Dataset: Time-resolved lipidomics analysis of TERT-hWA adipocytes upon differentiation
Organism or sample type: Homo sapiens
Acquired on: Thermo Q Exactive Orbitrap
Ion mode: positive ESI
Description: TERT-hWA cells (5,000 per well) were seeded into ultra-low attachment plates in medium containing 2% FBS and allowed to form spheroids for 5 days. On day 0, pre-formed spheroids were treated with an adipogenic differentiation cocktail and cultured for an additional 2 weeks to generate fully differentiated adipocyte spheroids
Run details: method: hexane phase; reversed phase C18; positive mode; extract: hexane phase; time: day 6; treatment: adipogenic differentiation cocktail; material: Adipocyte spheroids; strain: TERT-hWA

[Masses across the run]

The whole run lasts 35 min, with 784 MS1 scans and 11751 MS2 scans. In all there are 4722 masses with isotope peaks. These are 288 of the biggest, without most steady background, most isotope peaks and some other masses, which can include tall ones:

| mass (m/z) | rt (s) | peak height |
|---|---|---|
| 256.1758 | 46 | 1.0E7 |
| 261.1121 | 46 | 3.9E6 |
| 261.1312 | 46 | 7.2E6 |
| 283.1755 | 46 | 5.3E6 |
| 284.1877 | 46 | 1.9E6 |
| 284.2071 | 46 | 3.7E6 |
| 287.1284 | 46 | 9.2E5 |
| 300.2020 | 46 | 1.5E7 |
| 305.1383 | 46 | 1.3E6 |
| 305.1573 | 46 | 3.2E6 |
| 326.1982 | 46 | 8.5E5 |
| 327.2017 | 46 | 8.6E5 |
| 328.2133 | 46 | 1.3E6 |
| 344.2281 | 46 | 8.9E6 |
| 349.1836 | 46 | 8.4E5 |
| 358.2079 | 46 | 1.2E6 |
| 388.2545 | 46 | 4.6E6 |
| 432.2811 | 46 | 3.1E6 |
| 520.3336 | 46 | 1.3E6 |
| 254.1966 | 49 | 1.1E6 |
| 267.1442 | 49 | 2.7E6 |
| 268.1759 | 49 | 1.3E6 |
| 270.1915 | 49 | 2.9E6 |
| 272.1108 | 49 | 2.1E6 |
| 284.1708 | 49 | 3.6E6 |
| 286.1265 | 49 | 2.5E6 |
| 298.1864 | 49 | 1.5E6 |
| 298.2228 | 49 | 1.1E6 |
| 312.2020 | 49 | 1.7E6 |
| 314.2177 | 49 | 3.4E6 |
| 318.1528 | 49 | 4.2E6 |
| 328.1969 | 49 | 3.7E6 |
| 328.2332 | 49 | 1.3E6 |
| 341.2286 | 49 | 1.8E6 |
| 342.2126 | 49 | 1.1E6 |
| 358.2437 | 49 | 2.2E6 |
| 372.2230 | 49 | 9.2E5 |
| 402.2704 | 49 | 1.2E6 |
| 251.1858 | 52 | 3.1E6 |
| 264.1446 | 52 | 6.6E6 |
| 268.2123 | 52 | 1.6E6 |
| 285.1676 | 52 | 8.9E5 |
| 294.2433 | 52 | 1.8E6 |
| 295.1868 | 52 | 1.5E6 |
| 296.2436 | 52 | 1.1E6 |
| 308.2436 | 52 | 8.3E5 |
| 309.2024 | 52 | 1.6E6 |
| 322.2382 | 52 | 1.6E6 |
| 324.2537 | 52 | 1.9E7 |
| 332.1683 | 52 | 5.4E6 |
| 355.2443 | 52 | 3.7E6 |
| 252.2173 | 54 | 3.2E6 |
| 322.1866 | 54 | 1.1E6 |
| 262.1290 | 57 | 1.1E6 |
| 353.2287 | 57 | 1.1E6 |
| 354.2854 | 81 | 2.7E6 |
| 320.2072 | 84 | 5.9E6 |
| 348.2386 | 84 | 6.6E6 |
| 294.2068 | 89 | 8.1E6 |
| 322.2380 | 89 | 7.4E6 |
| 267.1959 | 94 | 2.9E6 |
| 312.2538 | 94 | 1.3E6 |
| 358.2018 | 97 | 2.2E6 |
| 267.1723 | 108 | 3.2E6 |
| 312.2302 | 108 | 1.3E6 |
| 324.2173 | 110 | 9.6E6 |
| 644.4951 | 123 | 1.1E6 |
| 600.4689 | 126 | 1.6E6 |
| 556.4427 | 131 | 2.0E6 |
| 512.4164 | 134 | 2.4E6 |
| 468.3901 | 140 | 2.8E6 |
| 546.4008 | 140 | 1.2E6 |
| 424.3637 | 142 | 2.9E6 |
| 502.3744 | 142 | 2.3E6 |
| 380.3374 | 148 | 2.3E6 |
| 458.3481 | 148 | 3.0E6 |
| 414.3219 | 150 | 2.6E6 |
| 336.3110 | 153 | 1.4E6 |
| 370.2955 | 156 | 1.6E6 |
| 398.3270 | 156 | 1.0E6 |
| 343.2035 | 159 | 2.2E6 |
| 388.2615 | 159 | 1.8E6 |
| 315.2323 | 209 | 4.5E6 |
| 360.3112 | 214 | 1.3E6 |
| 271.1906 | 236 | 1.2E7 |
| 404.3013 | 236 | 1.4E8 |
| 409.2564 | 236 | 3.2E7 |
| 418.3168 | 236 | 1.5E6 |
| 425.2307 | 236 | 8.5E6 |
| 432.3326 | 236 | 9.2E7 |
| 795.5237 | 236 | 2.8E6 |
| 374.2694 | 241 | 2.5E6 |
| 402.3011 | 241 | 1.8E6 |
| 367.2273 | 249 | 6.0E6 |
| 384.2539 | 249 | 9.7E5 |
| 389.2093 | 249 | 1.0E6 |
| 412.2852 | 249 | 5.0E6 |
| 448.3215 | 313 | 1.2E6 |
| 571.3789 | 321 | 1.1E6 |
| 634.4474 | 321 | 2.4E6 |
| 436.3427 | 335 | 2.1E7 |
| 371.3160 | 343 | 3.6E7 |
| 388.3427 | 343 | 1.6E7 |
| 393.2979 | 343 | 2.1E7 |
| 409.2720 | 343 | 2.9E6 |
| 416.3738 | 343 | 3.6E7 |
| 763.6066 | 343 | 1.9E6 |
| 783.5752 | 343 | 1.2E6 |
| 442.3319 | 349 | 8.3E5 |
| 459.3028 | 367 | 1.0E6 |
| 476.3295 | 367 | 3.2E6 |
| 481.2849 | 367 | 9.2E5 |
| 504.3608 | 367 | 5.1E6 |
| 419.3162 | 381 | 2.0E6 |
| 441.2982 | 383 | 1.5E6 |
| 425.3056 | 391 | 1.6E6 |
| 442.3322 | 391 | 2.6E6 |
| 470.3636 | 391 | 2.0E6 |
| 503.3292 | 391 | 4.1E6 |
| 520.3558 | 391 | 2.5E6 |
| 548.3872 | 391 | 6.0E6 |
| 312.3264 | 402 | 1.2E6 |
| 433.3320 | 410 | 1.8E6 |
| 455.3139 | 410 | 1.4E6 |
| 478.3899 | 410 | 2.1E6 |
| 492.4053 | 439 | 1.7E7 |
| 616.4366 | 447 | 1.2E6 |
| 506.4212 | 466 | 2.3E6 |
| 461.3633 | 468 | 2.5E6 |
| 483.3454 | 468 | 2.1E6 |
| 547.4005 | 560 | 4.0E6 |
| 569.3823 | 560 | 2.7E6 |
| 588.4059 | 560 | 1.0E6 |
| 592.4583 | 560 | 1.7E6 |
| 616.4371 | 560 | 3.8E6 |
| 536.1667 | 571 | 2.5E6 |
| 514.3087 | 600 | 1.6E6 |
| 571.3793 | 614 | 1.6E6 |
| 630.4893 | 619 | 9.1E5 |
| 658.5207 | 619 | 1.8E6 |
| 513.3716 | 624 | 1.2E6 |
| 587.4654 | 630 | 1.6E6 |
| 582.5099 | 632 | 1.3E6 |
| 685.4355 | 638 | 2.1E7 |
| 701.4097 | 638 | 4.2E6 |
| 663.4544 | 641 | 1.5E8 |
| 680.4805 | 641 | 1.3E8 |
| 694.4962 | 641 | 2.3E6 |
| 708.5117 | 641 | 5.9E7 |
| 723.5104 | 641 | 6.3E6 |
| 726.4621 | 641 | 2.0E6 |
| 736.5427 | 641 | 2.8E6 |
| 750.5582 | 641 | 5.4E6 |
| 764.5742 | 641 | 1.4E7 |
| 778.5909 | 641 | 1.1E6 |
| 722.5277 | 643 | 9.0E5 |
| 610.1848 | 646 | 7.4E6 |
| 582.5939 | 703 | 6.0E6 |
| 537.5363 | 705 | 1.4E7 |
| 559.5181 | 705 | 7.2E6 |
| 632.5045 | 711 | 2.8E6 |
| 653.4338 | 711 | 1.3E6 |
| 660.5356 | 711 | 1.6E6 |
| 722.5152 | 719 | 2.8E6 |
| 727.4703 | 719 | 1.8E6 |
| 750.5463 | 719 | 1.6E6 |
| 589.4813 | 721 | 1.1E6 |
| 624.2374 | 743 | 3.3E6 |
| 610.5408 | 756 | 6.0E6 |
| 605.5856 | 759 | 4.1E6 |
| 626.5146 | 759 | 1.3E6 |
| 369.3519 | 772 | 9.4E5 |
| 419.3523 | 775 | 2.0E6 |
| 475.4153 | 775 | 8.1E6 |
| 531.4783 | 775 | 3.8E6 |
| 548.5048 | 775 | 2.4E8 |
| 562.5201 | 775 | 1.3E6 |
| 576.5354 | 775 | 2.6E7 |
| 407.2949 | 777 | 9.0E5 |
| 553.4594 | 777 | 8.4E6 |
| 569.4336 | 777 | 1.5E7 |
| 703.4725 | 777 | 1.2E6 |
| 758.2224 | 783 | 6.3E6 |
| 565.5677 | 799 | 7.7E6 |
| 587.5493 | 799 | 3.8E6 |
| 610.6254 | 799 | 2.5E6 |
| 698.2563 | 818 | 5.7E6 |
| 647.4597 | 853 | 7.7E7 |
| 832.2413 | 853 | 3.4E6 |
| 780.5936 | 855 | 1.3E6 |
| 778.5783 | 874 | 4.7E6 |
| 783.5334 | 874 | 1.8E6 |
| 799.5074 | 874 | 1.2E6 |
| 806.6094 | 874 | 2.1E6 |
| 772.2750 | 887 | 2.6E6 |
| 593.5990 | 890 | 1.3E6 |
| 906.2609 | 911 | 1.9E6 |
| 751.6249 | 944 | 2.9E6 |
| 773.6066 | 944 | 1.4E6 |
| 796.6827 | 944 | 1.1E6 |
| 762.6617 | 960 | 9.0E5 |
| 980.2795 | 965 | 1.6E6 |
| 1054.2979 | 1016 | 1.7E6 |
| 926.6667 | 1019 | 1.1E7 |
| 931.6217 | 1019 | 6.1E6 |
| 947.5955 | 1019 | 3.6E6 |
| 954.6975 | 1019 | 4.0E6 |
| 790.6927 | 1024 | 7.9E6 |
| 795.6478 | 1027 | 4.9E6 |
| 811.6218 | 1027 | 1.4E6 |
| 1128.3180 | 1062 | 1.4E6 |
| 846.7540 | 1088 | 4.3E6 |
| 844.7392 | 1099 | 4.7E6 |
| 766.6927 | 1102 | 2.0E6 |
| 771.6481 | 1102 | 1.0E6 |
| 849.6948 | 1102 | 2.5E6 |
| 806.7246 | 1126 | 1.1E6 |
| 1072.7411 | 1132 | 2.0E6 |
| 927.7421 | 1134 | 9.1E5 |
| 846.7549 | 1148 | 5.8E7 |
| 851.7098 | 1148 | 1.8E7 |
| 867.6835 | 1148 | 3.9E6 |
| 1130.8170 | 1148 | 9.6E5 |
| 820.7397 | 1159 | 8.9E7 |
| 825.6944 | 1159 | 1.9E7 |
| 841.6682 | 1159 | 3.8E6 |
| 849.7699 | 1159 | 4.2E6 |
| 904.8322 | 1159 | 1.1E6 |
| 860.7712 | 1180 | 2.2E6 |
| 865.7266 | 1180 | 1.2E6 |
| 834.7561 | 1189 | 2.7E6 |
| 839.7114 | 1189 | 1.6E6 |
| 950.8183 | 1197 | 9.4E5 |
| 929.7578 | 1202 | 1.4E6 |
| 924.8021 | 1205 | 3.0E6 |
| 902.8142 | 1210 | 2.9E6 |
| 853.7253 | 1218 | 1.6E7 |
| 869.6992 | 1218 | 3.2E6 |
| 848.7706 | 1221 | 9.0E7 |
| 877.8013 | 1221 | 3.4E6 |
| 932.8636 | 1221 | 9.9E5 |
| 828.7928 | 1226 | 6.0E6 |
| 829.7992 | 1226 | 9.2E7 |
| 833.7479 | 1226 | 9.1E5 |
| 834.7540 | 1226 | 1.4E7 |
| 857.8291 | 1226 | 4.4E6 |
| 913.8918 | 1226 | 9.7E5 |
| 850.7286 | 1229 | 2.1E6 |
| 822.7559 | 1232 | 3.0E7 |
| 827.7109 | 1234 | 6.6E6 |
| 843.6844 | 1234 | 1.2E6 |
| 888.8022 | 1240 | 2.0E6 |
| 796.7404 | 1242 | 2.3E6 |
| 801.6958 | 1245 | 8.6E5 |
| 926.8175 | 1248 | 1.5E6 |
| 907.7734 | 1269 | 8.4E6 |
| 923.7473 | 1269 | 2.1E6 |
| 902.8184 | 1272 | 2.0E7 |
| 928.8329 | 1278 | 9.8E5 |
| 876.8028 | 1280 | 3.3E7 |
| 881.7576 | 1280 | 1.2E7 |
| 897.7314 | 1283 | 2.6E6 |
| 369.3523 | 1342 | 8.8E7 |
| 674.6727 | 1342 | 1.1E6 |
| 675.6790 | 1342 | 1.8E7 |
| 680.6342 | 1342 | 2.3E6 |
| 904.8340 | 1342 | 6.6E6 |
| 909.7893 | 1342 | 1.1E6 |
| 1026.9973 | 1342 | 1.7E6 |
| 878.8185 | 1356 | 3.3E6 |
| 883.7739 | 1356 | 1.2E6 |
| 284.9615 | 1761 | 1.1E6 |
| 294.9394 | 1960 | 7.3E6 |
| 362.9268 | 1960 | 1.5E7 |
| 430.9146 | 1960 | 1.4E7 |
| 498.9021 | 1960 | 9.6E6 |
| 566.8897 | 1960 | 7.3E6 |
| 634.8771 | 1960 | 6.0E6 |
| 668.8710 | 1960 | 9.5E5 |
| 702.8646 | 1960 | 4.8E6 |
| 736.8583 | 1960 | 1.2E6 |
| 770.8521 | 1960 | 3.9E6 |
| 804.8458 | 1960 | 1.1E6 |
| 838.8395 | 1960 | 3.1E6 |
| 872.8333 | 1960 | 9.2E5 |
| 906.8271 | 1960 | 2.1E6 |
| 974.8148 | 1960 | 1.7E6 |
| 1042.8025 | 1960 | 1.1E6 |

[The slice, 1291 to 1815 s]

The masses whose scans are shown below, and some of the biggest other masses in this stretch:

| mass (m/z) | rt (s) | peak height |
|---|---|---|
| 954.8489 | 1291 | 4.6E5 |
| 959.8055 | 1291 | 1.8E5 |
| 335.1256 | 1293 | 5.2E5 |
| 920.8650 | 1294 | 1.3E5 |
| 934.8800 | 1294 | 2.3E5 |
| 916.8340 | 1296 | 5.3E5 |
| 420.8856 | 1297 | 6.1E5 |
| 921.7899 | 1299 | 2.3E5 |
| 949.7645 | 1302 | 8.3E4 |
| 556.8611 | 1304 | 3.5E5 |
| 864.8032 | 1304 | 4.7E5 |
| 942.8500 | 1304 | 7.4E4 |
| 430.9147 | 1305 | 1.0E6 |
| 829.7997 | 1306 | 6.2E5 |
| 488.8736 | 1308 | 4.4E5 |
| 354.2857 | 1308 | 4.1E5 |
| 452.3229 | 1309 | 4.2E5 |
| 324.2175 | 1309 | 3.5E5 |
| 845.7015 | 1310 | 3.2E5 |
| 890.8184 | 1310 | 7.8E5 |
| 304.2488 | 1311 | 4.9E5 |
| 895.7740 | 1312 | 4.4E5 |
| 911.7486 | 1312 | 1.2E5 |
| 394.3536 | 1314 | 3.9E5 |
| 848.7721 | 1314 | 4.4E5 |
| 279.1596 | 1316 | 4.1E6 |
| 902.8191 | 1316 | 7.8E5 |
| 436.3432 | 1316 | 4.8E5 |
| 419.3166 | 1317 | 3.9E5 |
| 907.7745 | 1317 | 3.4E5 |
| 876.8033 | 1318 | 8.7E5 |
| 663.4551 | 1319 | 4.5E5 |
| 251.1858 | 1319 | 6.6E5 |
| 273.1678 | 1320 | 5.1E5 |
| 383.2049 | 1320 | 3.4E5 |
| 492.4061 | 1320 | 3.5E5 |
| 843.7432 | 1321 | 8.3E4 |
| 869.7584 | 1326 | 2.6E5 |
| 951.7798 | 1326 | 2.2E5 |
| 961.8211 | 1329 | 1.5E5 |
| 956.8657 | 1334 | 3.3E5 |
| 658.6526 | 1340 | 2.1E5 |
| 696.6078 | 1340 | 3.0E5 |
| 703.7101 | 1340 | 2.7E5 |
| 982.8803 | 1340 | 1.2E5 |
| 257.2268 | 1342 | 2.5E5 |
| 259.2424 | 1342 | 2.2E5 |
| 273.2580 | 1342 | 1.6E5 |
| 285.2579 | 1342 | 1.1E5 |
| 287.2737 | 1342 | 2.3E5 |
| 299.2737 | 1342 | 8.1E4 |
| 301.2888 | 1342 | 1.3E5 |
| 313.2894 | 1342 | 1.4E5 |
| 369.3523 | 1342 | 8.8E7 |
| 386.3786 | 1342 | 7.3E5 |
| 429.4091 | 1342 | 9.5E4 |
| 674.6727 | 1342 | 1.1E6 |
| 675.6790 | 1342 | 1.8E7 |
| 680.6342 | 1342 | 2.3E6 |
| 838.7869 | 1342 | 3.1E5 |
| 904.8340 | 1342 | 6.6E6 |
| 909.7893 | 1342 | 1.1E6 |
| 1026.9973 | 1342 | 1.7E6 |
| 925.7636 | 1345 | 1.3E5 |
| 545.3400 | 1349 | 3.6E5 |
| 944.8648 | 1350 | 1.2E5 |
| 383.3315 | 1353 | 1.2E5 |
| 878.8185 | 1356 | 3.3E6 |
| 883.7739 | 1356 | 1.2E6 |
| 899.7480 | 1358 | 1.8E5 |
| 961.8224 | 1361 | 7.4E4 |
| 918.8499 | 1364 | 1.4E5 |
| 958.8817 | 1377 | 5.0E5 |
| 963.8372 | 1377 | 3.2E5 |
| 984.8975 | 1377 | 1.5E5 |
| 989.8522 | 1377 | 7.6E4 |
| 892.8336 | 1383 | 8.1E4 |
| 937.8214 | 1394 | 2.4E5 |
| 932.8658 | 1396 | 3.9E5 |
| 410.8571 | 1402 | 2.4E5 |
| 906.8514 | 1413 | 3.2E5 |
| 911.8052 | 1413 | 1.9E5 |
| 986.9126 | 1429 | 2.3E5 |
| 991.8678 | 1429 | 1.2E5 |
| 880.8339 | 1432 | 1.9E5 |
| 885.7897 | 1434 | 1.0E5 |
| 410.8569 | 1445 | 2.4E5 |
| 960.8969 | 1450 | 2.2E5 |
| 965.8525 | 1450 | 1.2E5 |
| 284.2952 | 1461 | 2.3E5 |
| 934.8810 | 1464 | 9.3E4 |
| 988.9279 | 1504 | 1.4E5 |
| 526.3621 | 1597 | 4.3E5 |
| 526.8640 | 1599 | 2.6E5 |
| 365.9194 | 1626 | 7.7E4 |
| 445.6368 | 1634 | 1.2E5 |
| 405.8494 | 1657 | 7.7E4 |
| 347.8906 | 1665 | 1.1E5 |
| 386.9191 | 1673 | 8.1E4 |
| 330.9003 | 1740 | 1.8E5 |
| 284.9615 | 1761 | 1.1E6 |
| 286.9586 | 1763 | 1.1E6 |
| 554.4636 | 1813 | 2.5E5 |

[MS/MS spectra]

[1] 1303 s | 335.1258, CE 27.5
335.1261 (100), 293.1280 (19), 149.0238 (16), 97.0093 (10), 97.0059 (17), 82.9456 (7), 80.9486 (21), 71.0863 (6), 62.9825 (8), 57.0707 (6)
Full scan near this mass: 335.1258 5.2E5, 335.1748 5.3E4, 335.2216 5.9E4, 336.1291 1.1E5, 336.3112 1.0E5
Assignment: The ion is C19H20NaO4+. Another ion of the same compound would help confirm this.

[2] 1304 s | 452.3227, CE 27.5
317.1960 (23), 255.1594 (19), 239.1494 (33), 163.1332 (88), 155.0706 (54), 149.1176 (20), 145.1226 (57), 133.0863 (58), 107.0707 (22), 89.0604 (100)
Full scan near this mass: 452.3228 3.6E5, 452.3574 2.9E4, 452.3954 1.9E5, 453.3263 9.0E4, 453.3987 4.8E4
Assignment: [M+NH4]+ of C22H42O8, probably Bis[2-(2-butoxyethoxy)ethyl] hexandioate, CCCCOCCOCCOC(=O)CCCCC(=O)OCCOCCOCCCC. (p = 0.72).
Assigned peaks:
  239.1494: C10H23O6+
  163.1332: C8H19O3+ (piece *OCCOCCOCCCC)
  155.0706: C8H11O3+
  149.1176: C7H17O3+
  145.1226: C8H17O2+ (piece *CCOCCOCCCC)
  133.0863: C6H13O3+
  107.0707: C4H11O3+
  89.0604: C4H9O2+
Candidates for C22H42O8 [M+NH4]+, with the chance of each:
  Bis[2-(2-butoxyethoxy)ethyl] hexandioate, CCCCOCCOCCOC(=O)CCCCC(=O)OCCOCCOCCCC: 0.72
  something else: 0.28

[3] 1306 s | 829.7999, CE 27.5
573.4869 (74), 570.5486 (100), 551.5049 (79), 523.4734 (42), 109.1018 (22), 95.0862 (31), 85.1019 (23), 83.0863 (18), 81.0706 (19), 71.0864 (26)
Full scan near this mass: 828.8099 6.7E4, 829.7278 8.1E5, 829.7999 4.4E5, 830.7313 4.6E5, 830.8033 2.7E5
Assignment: Low-mass fragments fit 109.1018 C8H13+, 95.0862 C7H11+, 85.1019 C6H13+, 83.0863 C6H11+, 81.0706 C6H9+, 71.0864 C5H11+. No confident formula. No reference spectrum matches. The spectrum may be mixed.

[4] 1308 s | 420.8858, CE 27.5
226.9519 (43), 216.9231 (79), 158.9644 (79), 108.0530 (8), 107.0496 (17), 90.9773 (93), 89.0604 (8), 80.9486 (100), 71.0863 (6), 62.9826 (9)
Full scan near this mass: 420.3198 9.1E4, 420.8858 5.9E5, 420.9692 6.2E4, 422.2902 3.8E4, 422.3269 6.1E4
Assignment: Likely inorganic or metal-containing ion. (p = 0.80)

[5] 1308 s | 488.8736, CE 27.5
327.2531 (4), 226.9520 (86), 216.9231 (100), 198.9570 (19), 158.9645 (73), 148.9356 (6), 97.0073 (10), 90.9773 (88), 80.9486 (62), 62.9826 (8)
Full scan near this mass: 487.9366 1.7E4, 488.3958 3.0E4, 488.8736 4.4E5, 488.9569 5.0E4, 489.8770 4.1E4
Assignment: Likely inorganic or metal-containing ion. (p = 0.80)

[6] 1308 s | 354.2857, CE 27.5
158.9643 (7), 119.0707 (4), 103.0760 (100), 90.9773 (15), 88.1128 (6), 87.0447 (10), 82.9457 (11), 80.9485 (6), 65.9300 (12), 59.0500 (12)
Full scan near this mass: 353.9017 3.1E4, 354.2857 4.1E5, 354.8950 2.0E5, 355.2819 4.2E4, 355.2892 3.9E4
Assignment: Tentatively CCCCOCCOCCOCOCCOCCOCCCC (C17H36O6, [M+NH4]+). (p = 0.61).
Assigned peaks:
  103.0760: C5H11O2+
  87.0447: C4H7O2+
  59.0500: C3H7O+
Candidates for C17H36O6 [M+NH4]+, with the chance of each:
  CCCCOCCOCCOCOCCOCCOCCCC: 0.61
  something else: 0.39

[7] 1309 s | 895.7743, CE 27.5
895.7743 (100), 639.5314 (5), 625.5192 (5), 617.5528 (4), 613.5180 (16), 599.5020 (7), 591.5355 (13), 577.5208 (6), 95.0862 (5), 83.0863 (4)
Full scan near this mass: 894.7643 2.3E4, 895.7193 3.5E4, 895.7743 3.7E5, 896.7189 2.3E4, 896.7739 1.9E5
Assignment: Best ion formula, uncertain: C56H104NaO6+.
Assigned peaks:
  895.7743: C56H104NaO6+ precursor
  625.5192: C39H70NaO4+
  617.5528: C40H73O4+
  613.5180: C38H70NaO4+
  599.5020: C37H68NaO4+
  95.0862: C7H11+
  83.0863: C6H11+

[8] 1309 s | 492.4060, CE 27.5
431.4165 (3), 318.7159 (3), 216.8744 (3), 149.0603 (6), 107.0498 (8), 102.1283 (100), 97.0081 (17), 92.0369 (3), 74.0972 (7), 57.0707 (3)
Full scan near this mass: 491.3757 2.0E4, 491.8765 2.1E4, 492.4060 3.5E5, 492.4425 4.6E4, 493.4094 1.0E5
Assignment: Ranked ion formulas (unconfirmed): C30H54NO4+, score 0.59. Top candidate: [M+H]+ of C30H53NO4. If C30H54NO4+: peaks explained: 149.0603 C9H9O2+, 107.0498 C7H7O+, 102.1283 C6H16N+, 74.0972 C4H12N+. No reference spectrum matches.

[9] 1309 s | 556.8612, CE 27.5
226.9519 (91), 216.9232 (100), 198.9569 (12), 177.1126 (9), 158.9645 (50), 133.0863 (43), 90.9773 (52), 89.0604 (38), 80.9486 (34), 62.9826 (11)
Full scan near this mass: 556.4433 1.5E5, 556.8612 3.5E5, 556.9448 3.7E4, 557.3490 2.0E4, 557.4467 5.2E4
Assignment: Likely inorganic or metal-containing ion. (p = 0.80)

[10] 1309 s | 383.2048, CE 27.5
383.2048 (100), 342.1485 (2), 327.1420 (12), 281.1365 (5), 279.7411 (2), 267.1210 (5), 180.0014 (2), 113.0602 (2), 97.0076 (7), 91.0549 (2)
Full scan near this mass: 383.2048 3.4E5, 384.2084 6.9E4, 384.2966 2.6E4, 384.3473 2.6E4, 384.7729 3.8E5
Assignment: Tentatively Tributyl citrate, CCCCOC(=O)CC(O)(CC(=O)OCCCC)C(=O)OCCCC (C18H32O7, [M+Na]+). (p = 0.56). Likely class: Carboxylic acids and derivatives.
Assigned peaks:
  383.2048: C18H32NaO7+ precursor
  327.1420: C14H24NaO7+
  281.1365: C13H22NaO5+
  267.1210: C12H20NaO5+
  113.0602: C6H9O2+
  91.0549: C7H7+
Candidates for C18H32O7 [M+Na]+, with the chance of each:
  Tributyl citrate, CCCCOC(=O)CC(O)(CC(=O)OCCCC)C(=O)OCCCC: 0.56
  tris(2-methylpropyl) 2-hydroxypropane-1,2,3-tricarboxylate, CC(C)COC(=O)CC(O)(CC(=O)OCC(C)C)C(=O)OCC(C)C: 0.07
  something else: 0.37

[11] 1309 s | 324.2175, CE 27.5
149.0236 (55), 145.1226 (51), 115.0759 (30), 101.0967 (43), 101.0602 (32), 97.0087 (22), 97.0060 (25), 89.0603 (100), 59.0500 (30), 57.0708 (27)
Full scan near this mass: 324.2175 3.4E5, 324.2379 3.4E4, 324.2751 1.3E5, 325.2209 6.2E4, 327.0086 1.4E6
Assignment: [M+NH4]+ of C18H26O4; a weak lead is Dipentyl phthalate, CCCCCOC(=O)c1ccccc1C(=O)OCCCCC or something close to it. (p = 0.56).
Assigned peaks:
  149.0236: C8H5O3+
  145.1226: C8H17O2+
  115.0759: C6H11O2+
  101.0967: C6H13O+
  101.0602: C5H9O2+
  59.0500: C3H7O+
  57.0708: C4H9+

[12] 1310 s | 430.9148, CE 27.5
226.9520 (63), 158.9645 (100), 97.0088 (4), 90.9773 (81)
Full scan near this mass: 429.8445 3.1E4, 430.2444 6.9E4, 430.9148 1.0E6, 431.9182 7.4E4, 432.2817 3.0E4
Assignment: Likely salt cluster ion. (p = 0.84)

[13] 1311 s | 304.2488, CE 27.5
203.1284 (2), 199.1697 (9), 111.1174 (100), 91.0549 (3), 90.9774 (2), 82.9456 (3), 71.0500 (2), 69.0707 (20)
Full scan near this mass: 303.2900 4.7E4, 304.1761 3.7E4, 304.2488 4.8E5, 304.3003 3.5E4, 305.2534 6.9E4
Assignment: [M+NH4]+ of C16H30O4, probably 2,2,4-Trimethyl-1,3-pentadienol diisobutyrate, CC(C)C(=O)OCC(C)(C)C(OC(=O)C(C)C)C(C)C. (p = 0.88).
Assigned peaks:
  199.1697: C12H23O2+
  111.1174: C8H15+
  69.0707: C5H9+
Candidates for C16H30O4 [M+NH4]+, with the chance of each:
  2,2,4-Trimethyl-1,3-pentadienol diisobutyrate, CC(C)C(=O)OCC(C)(C)C(OC(=O)C(C)C)C(C)C: 0.88
  (3-butanoyloxy-2,2,4-trimethylpentyl) butanoate, CCCC(=O)OCC(C)(C)C(OC(=O)CCC)C(C)C: 0.04
  something else: 0.08

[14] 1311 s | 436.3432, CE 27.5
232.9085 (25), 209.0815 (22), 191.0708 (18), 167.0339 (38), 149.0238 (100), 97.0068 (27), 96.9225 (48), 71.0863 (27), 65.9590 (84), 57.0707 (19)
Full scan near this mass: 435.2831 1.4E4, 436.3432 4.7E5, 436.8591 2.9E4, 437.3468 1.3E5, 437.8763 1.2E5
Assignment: C26H46NO4+; most likely C26H42O4 as [M+NH4]+. No structure assigned. (p = 0.92). Likely class: Benzene and substituted derivatives. A better scan would help confirm this.
Assigned peaks:
  209.0815: C11H13O4+
  191.0708: C11H11O3+
  167.0339: C8H7O4+
  149.0238: C8H5O3+
  71.0863: C5H11+
  57.0707: C4H9+
Candidates for C26H42O4 [M+NH4]+, with the chance of each:
  Diisononyl phthalate, CC(C)CCCCCCOC(=O)c1ccccc1C(=O)OCCCCCCC(C)C: 0.23
  3-O-pentadecyl 1-O-propyl benzene-1,3-dicarboxylate, CCCCCCCCCCCCCCCOC(=O)c1cccc(C(=O)OCCC)c1: 0.05
  Dinonyl phthalate, CCCCCCCCCOC(=O)c1ccccc1C(=O)OCCCCCCCCC: 0.04
  bis(2-ethylheptyl) benzene-1,2-dicarboxylate, CCCCCC(CC)COC(=O)c1ccccc1C(=O)OCC(CC)CCCCC: 0.03
  something else: 0.65

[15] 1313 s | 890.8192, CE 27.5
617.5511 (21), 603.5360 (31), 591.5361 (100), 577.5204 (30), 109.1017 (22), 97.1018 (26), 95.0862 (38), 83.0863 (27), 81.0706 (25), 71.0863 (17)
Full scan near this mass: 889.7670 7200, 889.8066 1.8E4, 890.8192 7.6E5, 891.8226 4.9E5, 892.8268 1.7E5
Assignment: Elutes with scan 7, and together they fit one molecule, C56H104O6, as [M+Na]+ there and [M+NH4]+ here. triacylglycerol; TG 53:2; C56H104O6; [M+NH4]+.
Assigned peaks:
  617.5511: C40H73O4+
  603.5360: C39H71O4+
  591.5361: C38H71O4+
  577.5204: C37H69O4+
  109.1017: C8H13+
  97.1018: C7H13+
  95.0862: C7H11+
  83.0863: C6H11+
  81.0706: C6H9+
  71.0863: C5H11+

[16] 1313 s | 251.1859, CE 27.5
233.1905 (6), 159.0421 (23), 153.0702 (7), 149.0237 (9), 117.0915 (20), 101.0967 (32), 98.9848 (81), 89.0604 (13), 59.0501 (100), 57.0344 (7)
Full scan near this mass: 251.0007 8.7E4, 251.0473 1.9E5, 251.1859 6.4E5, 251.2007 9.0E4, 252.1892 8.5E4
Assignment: C12H27O5+; most likely C12H26O5 as [M+H]+. No structure assigned. (p = 0.98). Likely class: Organooxygen compounds.
Assigned peaks:
  117.0915: C6H13O2+
  101.0967: C6H13O+
  89.0604: C4H9O2+
  59.0501: C3H7O+
  57.0344: C3H5O+
Candidates for C12H26O5 [M+H]+, with the chance of each:
  Tetrapropylene glycol, CC(O)COC(C)COC(C)COC(C)CO: 0.31
  1-[2-[2-(2-hydroxypropoxy)propoxy]propoxy]propan-2-ol, CC(O)COCC(C)OCC(C)OCC(C)O: 0.06
  3-[3-[3-(3-hydroxypropoxy)propoxy]propoxy]propan-1-ol, OCCCOCCCOCCCOCCCO: 0.05
  CC(O)COC(C)COCC(C)OCC(C)O: 0.03
  something else: 0.55

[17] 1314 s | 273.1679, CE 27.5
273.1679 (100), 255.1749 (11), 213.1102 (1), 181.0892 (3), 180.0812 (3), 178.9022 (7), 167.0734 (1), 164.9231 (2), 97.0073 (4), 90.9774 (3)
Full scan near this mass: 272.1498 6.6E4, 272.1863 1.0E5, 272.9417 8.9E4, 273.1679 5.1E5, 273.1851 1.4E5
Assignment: The ion is C12H26NaO5+. Another ion of the same compound would help confirm this.

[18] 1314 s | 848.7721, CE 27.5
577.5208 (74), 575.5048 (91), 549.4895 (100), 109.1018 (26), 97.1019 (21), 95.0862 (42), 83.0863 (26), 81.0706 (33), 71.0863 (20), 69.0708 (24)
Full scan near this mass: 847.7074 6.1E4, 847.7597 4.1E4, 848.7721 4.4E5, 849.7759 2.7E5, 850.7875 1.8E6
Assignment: Level 3: TG 50:2 | C53H98O6 | [M+NH4]+.
Assigned peaks:
  577.5208: C37H69O4+
  575.5048: C37H67O4+
  549.4895: C35H65O4+
  109.1018: C8H13+
  97.1019: C7H13+
  95.0862: C7H11+
  83.0863: C6H11+
  81.0706: C6H9+
  71.0863: C5H11+
  69.0708: C5H9+

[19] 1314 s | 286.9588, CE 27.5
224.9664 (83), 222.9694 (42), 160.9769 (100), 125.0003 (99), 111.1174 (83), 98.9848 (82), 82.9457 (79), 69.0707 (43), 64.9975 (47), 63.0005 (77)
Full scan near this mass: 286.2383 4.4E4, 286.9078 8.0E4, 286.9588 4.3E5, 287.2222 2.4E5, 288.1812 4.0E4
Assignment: The ion is C6H13Cl3O4P+. The selected precursor is its M+2 isotope peak. The spectrum may be mixed.

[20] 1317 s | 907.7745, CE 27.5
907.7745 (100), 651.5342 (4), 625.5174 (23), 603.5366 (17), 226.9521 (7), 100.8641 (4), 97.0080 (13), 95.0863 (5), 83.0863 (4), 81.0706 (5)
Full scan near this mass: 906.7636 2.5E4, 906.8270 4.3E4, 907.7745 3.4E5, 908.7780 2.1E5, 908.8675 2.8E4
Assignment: C57H104NaO6+; most likely C57H104O6 as [M+Na]+. No structure assigned. (p = 0.93).
Assigned peaks:
  907.7745: C57H104NaO6+ precursor
  651.5342: C41H72NaO4+
  625.5174: C39H70NaO4+
  95.0863: C7H11+
  83.0863: C6H11+
  81.0706: C6H9+

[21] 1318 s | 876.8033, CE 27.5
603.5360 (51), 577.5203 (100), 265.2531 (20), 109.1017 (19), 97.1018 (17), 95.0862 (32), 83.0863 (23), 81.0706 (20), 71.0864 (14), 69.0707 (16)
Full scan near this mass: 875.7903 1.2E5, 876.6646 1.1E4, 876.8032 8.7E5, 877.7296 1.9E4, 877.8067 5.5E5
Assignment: triacylglycerol; TG 52:2; C55H102O6; [M+NH4]+.
Assigned peaks:
  603.5360: C39H71O4+
  577.5203: C37H69O4+
  265.2531: C18H33O+
  109.1017: C8H13+
  97.1018: C7H13+
  95.0862: C7H11+
  83.0863: C6H11+
  81.0706: C6H9+
  71.0864: C5H11+
  69.0707: C5H9+

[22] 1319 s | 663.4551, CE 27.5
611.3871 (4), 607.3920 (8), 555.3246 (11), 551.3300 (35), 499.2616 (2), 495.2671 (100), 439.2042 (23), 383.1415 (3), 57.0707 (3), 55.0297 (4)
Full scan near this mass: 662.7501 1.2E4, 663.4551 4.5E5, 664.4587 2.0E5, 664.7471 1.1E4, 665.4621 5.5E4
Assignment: Neutral formula C42H63O4P ([M+H]+); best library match Tris(2,4-di-tert-butylphenyl)phosphate, SMILES c1(C(C)(C)C)ccc(OP(=O)(Oc2ccc(C(C)(C)C)cc2C(C)(C)C)Oc2ccc(C(C)(C)C)cc2C(C)(C)C)c(C(C)(C)C)c1.
Assigned peaks:
  607.3920: C38H56O4P+
  551.3300: C34H48O4P+
  495.2671: C30H40O4P+
  439.2042: C26H32O4P+
  383.1415: C22H24O4P+

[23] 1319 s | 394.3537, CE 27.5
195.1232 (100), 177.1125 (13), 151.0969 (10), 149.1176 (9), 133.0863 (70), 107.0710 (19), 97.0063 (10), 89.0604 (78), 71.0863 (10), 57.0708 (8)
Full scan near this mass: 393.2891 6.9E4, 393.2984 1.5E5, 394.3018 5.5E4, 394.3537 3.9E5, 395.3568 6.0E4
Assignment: C21H48NO5+; most likely C21H44O5 as [M+NH4]+. No structure assigned. (p = 0.95).
Assigned peaks:
  195.1232: C8H19O5+
  151.0969: C6H15O4+
  149.1176: C7H17O3+
  107.0710: C4H11O3+
  71.0863: C5H11+
  57.0708: C4H9+
Candidates for C21H44O5 [M+NH4]+, with the chance of each:
  2-[2-[2-(2-tridecoxyethoxy)ethoxy]ethoxy]ethanol, CCCCCCCCCCCCCOCCOCCOCCOCCO: 0.13
  2-[2-[2-(2-tridecan-7-yloxyethoxy)ethoxy]ethoxy]ethanol, CCCCCCC(CCCCCC)OCCOCCOCCOCCO: 0.06
  CCCCCCCCCCCC(C)OCCOCCOCCOCCO (in silico): 0.04
  something else: 0.77

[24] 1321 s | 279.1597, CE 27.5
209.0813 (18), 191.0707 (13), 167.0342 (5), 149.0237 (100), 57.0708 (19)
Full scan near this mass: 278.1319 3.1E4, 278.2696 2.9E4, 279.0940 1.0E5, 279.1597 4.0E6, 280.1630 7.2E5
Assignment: C16H23O4+; most likely C16H22O4 as [M+H]+. No structure assigned. (p = 0.96). Likely class: Benzene and substituted derivatives.
Assigned peaks:
  209.0813: C11H13O4+
  191.0707: C11H11O3+
  167.0342: C8H7O4+
  149.0237: C8H5O3+
  57.0708: C4H9+
Candidates for C16H22O4 [M+H]+, with the chance of each:
  2-O-pentan-2-yl 1-O-propyl benzene-1,2-dicarboxylate, CCCOC(=O)c1ccccc1C(=O)OC(C)CCC: 0.06
  Dibutyl phthalate, CCCCOC(=O)c1ccccc1C(=O)OCCCC: 0.04
  Diisobutyl phthalate, CC(C)COC(=O)c1ccccc1C(=O)OCC(C)C: 0.03
  something else: 0.87

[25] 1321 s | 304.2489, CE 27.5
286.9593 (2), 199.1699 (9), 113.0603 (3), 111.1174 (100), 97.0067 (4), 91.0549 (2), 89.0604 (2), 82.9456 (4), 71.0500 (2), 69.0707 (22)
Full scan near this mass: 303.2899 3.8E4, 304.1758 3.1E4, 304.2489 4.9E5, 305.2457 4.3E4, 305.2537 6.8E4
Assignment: The ion is C16H34NO4+. (p = 1.00). Likely class: Carboxylic acids and derivatives.
Assigned peaks:
  199.1699: C12H23O2+
  111.1174: C8H15+
  69.0707: C5H9+

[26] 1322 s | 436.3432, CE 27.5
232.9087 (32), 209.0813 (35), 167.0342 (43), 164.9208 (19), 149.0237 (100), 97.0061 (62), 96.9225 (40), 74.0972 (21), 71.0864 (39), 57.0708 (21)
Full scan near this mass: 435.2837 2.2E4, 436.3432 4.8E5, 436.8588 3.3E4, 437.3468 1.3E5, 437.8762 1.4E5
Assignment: The ion is C26H46NO4+. (p = 1.00).
Assigned peaks:
  209.0813: C11H13O4+
  167.0342: C8H7O4+
  149.0237: C8H5O3+
  71.0864: C5H11+
  57.0708: C4H9+

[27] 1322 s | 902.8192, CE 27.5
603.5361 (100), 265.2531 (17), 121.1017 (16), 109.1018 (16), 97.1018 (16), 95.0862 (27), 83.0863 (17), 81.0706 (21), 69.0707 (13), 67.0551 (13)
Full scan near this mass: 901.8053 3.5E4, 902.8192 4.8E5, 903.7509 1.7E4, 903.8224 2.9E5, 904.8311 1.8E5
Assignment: Lipid: TG 54:3 (C57H104O6, [M+NH4]+).
Assigned peaks:
  603.5361: C39H71O4+
  265.2531: C18H33O+
  121.1017: C9H13+
  109.1018: C8H13+
  97.1018: C7H13+
  95.0862: C7H11+
  83.0863: C6H11+
  81.0706: C6H9+
  69.0707: C5H9+
  67.0551: C5H7+

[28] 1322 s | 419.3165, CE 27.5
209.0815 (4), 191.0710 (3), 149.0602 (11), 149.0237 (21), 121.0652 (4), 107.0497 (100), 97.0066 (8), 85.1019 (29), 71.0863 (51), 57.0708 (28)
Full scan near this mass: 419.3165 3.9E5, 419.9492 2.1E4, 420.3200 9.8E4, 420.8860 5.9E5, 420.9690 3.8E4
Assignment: C26H43O4+; most likely C26H42O4 as [M+H]+. No structure assigned. (p = 0.98).
Assigned peaks:
  149.0602: C9H9O2+
  149.0237: C8H5O3+
  121.0652: C8H9O+
  107.0497: C7H7O+
  85.1019: C6H13+
  71.0863: C5H11+
  57.0708: C4H9+

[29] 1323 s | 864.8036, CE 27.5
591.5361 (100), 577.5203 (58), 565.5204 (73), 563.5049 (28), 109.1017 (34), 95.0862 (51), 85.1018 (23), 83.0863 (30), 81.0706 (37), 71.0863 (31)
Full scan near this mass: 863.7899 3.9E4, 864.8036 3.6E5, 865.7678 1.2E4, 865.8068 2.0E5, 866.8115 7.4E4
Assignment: [M+NH4]+ of TG 51:1, C54H102O6 (rule-based lipid annotation). Only the total of carbons and double bonds is known.
Assigned peaks:
  591.5361: C38H71O4+
  577.5203: C37H69O4+
  565.5204: C36H69O4+
  563.5049: C36H67O4+
  109.1017: C8H13+
  95.0862: C7H11+
  85.1018: C6H13+
  83.0863: C6H11+
  81.0706: C6H9+
  71.0863: C5H11+

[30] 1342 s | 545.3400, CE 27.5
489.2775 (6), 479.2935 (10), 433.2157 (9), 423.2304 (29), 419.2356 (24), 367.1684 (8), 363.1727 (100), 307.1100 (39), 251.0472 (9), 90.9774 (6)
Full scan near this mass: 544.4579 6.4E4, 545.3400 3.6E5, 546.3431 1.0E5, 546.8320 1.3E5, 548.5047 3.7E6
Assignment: Ranked ion formulas (unconfirmed): C32H50O5P+, score 0.57. Top candidate: [M+H]+ of C32H49O5P. If C32H50O5P+: fragment formulas: 489.2775 C28H42O5P+, 479.2935 C27H44O5P+, 433.2157 C24H34O5P+, 423.2304 C23H36O5P+, 419.2356 C24H36O4P+, 367.1684 C19H28O5P+, 363.1727 C20H28O4P+, 307.1100 C16H20O4P+, 251.0472 C12H12O4P+. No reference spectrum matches.

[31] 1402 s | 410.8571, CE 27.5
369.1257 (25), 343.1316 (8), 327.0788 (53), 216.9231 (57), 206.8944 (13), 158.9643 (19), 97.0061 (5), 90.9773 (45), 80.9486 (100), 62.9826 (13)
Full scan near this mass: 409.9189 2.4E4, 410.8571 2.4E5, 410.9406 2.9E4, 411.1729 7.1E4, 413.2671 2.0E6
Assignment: Probably not a sample metabolite as such: salt cluster ion, C4H4O8Cl2Na7+. (p = 0.89)

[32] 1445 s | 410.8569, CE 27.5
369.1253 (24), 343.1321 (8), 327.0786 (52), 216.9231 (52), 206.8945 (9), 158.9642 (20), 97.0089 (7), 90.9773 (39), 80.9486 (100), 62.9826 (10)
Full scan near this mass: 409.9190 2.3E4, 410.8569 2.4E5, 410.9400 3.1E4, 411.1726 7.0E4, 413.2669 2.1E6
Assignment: Probably not a sample metabolite as such: salt cluster ion, C4H4O8Cl2Na7+. (p = 0.89)

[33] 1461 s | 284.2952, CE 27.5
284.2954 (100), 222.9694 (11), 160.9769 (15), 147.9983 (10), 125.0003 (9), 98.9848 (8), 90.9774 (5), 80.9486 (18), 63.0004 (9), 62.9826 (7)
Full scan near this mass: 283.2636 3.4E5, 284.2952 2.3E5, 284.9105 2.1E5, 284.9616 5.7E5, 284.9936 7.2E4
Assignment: Best ion formula, uncertain: C18H38NO+. Possibly formed in the source. The spectrum may be mixed.

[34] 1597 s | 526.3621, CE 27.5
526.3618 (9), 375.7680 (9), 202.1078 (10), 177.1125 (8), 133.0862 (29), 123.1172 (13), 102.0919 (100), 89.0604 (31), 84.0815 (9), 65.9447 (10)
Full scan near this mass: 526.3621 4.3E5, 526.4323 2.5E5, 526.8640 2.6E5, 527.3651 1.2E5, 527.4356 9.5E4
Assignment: Low-mass fragments fit 133.0862 C6H13O3+, 123.1172 C9H15+, 102.0919 C5H12NO+, 89.0604 C4H9O2+, 84.0815 C5H10N+. Possible markers: 133.0862 (polyethylene glycol unit), 89.0604 (polyethylene glycol unit). No confident formula. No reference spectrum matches.

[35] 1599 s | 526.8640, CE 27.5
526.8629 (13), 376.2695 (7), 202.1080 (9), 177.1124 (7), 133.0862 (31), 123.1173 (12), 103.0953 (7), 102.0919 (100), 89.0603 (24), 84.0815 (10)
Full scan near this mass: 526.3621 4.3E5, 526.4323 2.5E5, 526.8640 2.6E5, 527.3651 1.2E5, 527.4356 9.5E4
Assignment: Low-mass fragments fit 133.0862 C6H13O3+, 123.1173 C9H15+, 102.0919 C5H12NO+, 89.0603 C4H9O2+, 84.0815 C5H10N+. Possible markers: 133.0862 (polyethylene glycol unit), 89.0603 (polyethylene glycol unit). No confident formula. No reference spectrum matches. The spectrum may be mixed.

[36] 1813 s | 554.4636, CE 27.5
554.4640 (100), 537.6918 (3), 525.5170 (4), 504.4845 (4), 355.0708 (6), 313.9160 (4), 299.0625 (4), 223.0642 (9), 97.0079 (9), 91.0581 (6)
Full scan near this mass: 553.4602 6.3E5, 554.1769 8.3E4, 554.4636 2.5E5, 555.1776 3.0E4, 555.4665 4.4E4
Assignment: Best ion formula, uncertain: C29H64NO8+. This spectrum alone may not be enough to confirm it.

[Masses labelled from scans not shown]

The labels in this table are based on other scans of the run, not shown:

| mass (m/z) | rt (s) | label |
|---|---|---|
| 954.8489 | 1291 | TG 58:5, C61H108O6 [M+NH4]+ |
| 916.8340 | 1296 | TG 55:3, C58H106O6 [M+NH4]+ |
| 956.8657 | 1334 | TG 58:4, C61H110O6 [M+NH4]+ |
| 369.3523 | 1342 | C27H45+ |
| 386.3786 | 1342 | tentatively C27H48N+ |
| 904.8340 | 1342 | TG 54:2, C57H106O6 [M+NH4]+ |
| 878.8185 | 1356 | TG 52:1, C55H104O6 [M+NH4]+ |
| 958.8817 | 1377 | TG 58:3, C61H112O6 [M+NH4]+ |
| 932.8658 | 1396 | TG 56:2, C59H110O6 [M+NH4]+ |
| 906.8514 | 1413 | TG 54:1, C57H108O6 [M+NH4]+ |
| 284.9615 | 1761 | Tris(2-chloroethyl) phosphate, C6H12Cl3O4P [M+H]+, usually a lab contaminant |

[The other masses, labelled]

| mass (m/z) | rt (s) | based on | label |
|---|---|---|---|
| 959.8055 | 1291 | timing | probably [M+Na]+ of the molecule that gives 954.8489 (TG 58:5) |
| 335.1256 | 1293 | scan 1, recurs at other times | probably C19H20NaO4+ (perhaps background, or a peak's tail) |
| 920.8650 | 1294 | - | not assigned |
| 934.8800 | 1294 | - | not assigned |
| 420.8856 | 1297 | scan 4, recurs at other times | probably an inorganic or metal-containing ion (perhaps background, or a peak's tail) |
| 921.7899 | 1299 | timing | probably [M+Na]+ of the molecule that gives 916.8340 (TG 55:3) |
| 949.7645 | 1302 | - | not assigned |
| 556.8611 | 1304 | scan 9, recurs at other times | probably an inorganic or metal-containing ion (perhaps background, or a peak's tail) |
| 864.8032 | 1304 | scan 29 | TG 51:1, C54H102O6 [M+NH4]+ |
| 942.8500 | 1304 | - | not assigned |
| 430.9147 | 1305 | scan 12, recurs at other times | probably a salt cluster ion (perhaps background, or a peak's tail) |
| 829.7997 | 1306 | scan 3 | not assigned |
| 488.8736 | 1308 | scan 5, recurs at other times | probably an inorganic or metal-containing ion (perhaps background, or a peak's tail) |
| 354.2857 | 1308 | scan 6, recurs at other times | tentatively CCCCOCCOCCOCOCCOCCOCCCC, C17H36O6 [M+NH4]+, usually a lab contaminant (perhaps background, or a peak's tail) |
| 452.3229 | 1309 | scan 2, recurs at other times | likely Bis[2-(2-butoxyethoxy)ethyl] hexandioate, C22H42O8 [M+NH4]+, usually a lab contaminant (perhaps background, or a peak's tail) |
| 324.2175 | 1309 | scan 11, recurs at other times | tentatively Dipentyl phthalate or an isomer, C18H26O4 [M+NH4]+, usually a lab contaminant (perhaps background, or a peak's tail) |
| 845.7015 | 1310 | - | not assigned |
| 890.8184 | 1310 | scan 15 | TG 53:2, C56H104O6 [M+NH4]+ |
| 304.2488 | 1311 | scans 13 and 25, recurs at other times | likely 2,2,4-Trimethyl-1,3-pentadienol diisobutyrate, C16H30O4 [M+NH4]+, usually a lab contaminant (perhaps background, or a peak's tail) |
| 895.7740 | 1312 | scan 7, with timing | probably [M+Na]+ of the molecule that gives 890.8184 (TG 53:2) |
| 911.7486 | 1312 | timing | probably [M+K]+ of the molecule that gives 890.8184 (TG 53:2) |
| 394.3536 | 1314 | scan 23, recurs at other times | probably C21H44O5 [M+NH4]+ (perhaps background, or a peak's tail) |
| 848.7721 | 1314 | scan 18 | TG 50:2, C53H98O6 [M+NH4]+ |
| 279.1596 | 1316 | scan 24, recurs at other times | probably C16H22O4 [M+H]+ (perhaps background, or a peak's tail) |
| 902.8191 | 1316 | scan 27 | TG 54:3, C57H104O6 [M+NH4]+ |
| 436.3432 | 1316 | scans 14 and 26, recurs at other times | probably C26H42O4 [M+NH4]+ (perhaps background, or a peak's tail) |
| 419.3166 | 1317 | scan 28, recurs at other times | probably C26H42O4 [M+H]+ (perhaps background, or a peak's tail) |
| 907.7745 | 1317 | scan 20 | probably C57H104O6 [M+Na]+ |
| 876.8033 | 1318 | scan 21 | TG 52:2, C55H102O6 [M+NH4]+ |
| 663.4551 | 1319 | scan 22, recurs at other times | putatively Tris(2,4-di-tert-butylphenyl)phosphate, C42H63O4P [M+H]+, usually a lab contaminant (perhaps background, or a peak's tail) |
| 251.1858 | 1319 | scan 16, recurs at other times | probably C12H26O5 [M+H]+ (perhaps background, or a peak's tail) |
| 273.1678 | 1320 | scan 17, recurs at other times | probably C12H26NaO5+ (perhaps background, or a peak's tail) |
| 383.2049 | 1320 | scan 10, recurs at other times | tentatively Tributyl citrate, C18H32O7 [M+Na]+, usually a lab contaminant (perhaps background, or a peak's tail) |
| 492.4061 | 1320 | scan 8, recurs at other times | not assigned (perhaps background, or a peak's tail) |
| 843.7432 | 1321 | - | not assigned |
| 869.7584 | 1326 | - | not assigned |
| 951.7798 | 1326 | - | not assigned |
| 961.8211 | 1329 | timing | probably [M+Na]+ of the molecule that gives 956.8657 (TG 58:4) |
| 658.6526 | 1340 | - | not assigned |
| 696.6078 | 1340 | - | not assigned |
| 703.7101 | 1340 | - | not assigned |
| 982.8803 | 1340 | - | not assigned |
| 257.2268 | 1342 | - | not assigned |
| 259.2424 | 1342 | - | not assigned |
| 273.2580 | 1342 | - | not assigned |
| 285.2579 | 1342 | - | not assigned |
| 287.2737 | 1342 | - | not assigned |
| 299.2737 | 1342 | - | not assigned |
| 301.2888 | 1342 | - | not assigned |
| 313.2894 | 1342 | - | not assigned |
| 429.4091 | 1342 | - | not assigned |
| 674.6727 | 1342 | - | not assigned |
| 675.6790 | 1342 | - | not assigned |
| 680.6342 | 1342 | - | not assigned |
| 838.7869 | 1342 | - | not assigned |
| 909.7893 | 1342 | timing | probably [M+Na]+ of the molecule that gives 904.8340 (TG 54:2) |
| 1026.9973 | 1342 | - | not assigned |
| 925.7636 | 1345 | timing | probably [M+K]+ of the molecule that gives 904.8340 (TG 54:2) |
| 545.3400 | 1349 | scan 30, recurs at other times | not assigned (perhaps background, or a peak's tail) |
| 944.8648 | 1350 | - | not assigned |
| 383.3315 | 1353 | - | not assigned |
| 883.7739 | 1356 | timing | probably [M+Na]+ of the molecule that gives 878.8185 (TG 52:1) |
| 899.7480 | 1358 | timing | probably [M+K]+ of the molecule that gives 878.8185 (TG 52:1) |
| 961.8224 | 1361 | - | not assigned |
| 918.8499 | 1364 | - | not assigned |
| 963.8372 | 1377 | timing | probably [M+Na]+ of the molecule that gives 958.8817 (TG 58:3) |
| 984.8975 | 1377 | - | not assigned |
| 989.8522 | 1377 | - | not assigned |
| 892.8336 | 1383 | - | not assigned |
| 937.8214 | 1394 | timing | probably [M+Na]+ of the molecule that gives 932.8658 (TG 56:2) |
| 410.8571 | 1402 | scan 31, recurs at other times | probably a salt cluster ion (perhaps background, or a peak's tail) |
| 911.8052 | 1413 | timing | probably [M+Na]+ of the molecule that gives 906.8514 (TG 54:1) |
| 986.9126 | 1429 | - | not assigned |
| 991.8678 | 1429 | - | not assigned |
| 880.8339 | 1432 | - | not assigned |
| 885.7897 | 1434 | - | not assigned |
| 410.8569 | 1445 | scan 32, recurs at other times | probably a salt cluster ion (perhaps background, or a peak's tail) |
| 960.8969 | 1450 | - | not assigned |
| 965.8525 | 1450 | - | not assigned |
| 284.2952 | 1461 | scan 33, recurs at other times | tentatively C18H38NO+ (the spectrum may be mixed) (perhaps background, or a peak's tail) |
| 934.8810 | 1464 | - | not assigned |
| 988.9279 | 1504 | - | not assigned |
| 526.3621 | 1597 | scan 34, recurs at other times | not assigned (perhaps background, or a peak's tail) |
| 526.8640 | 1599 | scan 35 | not assigned |
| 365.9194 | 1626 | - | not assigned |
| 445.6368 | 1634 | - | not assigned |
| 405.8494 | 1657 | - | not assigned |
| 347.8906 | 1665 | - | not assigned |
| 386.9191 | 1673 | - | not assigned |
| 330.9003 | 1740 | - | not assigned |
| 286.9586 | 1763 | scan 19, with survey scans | probably an isotope peak of 284.9615 |
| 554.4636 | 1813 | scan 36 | tentatively C29H64NO8+ |

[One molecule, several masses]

- At 1291 s, 2 masses probably come from one molecule, TG 58:5 (C61H108O6): 954.8489 [M+NH4]+ and 959.8055 [M+Na]+.
- At 1296 s, 2 masses probably come from one molecule, TG 55:3 (C58H106O6): 916.8340 [M+NH4]+ and 921.7899 [M+Na]+.
- At 1310 s, 3 masses probably come from one molecule, TG 53:2 (C56H104O6): 890.8184 [M+NH4]+, 895.7740 [M+Na]+ and 911.7486 [M+K]+.
- At 1334 s, 2 masses probably come from one molecule, TG 58:4 (C61H110O6): 956.8657 [M+NH4]+ and 961.8211 [M+Na]+.
- At 1342 s, 3 masses probably come from one molecule, TG 54:2 (C57H106O6): 904.8340 [M+NH4]+, 909.7893 [M+Na]+ and 925.7636 [M+K]+.
- At 1356 s, 3 masses probably come from one molecule, TG 52:1 (C55H104O6): 878.8185 [M+NH4]+, 883.7739 [M+Na]+ and 899.7480 [M+K]+.
- At 1377 s, 2 masses probably come from one molecule, TG 58:3 (C61H112O6): 958.8817 [M+NH4]+ and 963.8372 [M+Na]+.
- At 1396 s, 2 masses probably come from one molecule, TG 56:2 (C59H110O6): 932.8658 [M+NH4]+ and 937.8214 [M+Na]+.
- At 1413 s, 2 masses probably come from one molecule, TG 54:1 (C57H108O6): 906.8514 [M+NH4]+ and 911.8052 [M+Na]+.